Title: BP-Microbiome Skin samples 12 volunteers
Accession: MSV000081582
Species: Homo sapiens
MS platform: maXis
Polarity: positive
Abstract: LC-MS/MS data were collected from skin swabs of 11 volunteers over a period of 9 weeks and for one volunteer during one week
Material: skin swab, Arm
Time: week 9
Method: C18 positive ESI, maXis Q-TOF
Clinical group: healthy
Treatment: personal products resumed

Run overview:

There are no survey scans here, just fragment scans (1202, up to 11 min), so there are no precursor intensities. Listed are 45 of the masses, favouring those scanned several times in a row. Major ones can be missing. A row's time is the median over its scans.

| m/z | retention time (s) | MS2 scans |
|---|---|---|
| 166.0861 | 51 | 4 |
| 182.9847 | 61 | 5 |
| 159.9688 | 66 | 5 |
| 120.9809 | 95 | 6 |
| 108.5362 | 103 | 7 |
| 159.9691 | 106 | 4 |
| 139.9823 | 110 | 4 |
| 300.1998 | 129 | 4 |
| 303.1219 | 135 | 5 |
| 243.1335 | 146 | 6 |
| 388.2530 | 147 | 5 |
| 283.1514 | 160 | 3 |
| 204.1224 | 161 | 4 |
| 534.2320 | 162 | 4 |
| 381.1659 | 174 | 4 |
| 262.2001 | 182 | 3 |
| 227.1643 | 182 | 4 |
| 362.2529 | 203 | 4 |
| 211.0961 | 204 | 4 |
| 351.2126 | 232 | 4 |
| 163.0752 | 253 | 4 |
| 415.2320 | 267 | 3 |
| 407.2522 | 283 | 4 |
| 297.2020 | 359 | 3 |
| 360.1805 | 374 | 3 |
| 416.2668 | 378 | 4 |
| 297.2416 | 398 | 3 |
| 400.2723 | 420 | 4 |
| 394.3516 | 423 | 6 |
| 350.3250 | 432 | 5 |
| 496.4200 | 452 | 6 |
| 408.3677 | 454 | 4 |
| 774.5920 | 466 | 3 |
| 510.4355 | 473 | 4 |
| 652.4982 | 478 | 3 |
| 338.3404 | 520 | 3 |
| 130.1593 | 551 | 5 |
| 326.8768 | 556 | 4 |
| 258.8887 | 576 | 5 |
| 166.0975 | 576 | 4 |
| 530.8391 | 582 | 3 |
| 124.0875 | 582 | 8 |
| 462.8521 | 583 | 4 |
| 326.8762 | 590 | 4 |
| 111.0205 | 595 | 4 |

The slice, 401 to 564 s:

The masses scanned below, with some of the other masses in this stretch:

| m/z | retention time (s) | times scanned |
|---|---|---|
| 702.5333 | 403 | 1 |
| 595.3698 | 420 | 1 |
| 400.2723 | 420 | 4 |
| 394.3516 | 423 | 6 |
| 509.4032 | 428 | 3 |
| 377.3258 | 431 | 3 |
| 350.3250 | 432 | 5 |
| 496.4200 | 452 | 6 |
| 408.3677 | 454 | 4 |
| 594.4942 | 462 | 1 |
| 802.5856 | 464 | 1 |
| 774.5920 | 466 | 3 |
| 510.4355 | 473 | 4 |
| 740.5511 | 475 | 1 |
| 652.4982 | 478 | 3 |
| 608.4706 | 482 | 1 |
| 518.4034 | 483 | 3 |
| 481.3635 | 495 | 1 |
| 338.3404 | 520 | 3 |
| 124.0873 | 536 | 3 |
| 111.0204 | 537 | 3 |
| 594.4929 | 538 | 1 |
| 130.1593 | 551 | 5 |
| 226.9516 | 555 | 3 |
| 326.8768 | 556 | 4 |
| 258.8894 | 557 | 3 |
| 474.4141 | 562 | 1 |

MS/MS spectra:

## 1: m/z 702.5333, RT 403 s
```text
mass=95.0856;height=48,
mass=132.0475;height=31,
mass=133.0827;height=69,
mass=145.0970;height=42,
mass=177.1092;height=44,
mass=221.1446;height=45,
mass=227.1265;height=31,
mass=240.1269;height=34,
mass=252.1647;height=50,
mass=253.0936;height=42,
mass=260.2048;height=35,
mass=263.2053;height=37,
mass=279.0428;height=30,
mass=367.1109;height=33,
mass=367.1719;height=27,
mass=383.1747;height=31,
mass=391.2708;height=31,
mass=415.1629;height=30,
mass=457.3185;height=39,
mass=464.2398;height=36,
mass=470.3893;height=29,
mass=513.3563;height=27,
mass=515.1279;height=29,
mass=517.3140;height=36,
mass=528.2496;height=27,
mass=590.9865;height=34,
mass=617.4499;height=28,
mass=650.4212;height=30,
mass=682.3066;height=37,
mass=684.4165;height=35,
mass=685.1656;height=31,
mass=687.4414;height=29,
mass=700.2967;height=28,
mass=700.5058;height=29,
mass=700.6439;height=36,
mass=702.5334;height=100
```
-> Tentative composition C35H76NO12+. The call may need more than this one scan. Some main peaks are unassigned, so the spectrum may be mixed.

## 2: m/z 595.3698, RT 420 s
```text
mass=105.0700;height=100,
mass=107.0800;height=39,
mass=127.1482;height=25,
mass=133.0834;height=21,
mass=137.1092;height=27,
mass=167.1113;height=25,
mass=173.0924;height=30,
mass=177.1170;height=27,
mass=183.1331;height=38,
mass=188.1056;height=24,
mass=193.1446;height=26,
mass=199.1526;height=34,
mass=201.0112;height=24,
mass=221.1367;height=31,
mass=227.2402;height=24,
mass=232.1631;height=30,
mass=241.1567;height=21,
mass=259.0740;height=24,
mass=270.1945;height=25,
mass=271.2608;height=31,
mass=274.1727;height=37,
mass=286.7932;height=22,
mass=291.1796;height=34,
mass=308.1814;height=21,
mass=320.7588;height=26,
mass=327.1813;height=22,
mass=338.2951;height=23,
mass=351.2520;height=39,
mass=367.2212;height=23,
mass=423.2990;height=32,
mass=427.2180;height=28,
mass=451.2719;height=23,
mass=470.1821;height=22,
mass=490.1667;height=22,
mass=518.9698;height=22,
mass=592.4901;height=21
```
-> Neutral losses: C12H20O10 to 271.2608. Low-mass fragments fit 127.1482 C9H19+, 107.0800 C3H11N2O2+, 105.0700 C8H9+.

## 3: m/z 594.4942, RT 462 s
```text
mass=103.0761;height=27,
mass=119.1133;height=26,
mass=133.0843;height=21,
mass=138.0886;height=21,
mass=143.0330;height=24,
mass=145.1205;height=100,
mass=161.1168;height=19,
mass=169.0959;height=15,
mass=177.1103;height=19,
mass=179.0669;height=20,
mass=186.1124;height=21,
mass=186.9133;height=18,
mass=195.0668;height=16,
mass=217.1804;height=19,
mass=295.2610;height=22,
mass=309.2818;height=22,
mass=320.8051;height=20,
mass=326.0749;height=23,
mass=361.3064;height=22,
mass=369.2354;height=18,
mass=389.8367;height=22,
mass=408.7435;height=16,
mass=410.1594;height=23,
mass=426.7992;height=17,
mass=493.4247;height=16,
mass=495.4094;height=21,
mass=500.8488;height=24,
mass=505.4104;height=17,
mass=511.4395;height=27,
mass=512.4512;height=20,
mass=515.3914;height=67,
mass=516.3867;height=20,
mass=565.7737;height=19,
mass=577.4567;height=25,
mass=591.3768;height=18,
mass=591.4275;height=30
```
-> Ion formula C32H68NO8+; adduct and structure open. This scan alone may not settle the call. Some main peaks are unassigned, so the spectrum may be mixed.

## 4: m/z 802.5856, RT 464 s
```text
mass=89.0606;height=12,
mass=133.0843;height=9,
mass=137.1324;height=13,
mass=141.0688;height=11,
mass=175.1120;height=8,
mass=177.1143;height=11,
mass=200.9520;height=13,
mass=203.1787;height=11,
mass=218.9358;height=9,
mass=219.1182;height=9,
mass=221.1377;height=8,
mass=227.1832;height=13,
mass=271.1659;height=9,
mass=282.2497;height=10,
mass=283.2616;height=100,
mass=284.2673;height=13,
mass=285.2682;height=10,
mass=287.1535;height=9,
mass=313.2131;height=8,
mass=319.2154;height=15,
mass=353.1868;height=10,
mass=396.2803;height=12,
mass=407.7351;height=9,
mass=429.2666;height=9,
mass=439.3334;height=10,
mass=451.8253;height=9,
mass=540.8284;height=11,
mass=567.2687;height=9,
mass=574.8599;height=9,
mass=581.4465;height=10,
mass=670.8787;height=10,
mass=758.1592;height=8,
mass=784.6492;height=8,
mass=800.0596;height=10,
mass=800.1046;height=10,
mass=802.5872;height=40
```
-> Low-mass fragments fit 137.1324 C10H17+, 89.0606 C4H9O2+.

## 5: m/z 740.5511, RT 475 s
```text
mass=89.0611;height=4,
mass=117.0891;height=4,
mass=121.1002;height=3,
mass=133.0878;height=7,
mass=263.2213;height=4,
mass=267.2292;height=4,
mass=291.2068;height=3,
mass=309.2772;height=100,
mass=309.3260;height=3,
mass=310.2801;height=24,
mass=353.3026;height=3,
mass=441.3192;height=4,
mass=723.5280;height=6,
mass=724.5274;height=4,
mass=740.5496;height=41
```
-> Tentative composition C38H78NO12+. Confidence 0.57.
Annotated peaks:
309.2772 = C20H37O2+
723.5280 = C38H75O12+
740.5496 = C38H78NO12+ (precursor)

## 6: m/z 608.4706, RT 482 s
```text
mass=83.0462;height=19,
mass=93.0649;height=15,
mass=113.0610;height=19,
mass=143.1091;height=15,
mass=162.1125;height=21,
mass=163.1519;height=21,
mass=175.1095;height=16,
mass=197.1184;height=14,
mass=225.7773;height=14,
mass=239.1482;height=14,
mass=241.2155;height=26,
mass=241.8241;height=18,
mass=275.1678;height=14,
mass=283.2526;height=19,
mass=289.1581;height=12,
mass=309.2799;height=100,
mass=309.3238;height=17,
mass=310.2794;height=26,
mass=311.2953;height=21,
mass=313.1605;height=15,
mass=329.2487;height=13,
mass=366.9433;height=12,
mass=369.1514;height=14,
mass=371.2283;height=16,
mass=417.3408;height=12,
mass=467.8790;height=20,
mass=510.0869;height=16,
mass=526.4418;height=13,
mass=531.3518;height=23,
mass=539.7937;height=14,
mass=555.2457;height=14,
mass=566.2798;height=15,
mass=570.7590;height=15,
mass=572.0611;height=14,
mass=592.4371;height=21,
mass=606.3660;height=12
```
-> Low-mass fragments fit 113.0610 C6H9O2+.

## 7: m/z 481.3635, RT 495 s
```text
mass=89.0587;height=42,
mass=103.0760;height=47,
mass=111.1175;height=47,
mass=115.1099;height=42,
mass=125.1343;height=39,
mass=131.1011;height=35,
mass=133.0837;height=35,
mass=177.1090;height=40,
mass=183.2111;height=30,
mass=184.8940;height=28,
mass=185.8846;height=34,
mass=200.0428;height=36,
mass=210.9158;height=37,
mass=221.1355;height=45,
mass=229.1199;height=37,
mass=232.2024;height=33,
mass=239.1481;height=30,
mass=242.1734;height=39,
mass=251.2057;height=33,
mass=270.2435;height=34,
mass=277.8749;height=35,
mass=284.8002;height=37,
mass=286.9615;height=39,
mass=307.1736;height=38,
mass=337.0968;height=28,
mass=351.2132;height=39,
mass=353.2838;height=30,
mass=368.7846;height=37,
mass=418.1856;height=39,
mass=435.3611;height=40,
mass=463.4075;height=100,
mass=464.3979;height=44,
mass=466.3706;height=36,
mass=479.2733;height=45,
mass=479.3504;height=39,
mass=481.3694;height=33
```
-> Low-mass fragments fit 111.1175 C8H15+, 89.0587 C4H9O2+. Often a marker: 89.0587 (polyethylene glycol unit); isomers are possible.

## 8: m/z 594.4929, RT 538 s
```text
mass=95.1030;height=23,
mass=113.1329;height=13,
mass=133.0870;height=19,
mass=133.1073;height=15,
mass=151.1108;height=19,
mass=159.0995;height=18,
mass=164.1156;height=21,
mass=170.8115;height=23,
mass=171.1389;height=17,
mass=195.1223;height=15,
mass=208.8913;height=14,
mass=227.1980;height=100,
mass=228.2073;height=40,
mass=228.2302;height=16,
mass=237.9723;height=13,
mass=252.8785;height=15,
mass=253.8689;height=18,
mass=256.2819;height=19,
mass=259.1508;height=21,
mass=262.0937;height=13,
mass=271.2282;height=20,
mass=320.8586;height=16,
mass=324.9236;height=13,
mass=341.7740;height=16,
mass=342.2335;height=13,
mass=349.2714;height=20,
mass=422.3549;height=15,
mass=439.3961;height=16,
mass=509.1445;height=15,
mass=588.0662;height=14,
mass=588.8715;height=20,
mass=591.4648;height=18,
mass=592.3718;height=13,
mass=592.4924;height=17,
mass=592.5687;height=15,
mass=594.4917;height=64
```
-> Low-mass fragments fit 171.1389 C10H19O2+, 113.1329 C8H17+.

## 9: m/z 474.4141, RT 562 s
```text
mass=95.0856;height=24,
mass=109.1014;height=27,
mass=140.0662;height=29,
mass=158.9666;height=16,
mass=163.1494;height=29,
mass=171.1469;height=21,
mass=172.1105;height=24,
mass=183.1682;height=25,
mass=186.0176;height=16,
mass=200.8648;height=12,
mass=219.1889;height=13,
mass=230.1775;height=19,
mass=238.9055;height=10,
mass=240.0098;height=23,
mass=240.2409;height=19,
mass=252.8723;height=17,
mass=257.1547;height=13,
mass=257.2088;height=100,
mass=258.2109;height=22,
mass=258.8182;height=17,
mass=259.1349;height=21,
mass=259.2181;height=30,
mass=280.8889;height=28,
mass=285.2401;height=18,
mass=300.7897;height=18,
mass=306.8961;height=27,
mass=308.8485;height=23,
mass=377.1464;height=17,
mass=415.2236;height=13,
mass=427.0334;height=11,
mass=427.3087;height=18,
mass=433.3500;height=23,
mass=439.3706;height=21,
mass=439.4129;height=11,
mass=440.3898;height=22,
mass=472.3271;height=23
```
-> Tentative composition C27H56NO5+. Some main peaks are unassigned, so the spectrum may be mixed.

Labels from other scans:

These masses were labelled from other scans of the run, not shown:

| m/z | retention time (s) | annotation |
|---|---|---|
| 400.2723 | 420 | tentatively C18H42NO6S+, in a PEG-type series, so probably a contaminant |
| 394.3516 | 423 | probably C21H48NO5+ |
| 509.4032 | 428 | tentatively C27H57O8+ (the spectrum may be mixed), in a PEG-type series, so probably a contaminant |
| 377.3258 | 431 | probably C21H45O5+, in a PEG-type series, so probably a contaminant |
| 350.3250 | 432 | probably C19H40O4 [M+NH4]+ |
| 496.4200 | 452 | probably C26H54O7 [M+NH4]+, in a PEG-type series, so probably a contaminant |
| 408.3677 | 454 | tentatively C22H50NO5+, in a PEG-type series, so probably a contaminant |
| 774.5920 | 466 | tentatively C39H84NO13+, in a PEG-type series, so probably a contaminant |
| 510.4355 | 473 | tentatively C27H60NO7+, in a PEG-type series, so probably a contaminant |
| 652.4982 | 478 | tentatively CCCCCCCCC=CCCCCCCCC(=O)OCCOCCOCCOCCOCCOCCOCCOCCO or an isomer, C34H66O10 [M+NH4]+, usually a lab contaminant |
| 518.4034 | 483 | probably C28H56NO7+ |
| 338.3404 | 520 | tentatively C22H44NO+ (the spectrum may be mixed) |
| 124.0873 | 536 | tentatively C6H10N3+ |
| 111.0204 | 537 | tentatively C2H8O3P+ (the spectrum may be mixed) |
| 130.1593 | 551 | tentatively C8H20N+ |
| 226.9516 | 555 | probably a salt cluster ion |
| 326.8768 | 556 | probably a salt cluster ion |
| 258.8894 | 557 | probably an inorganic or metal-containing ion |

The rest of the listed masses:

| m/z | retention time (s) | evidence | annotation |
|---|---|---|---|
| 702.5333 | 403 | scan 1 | tentatively C35H76NO12+ (the spectrum may be mixed), in a PEG-type series, so probably a contaminant |
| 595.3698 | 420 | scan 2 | unknown |
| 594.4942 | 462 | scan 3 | probably C32H68NO8+ (the spectrum may be mixed) |
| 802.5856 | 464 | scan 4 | unknown |
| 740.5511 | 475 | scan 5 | tentatively C38H78NO12+ |
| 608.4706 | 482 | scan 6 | unknown |
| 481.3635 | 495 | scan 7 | unknown |
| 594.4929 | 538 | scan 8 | unknown |
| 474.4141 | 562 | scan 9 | tentatively C27H56NO5+ (the spectrum may be mixed) |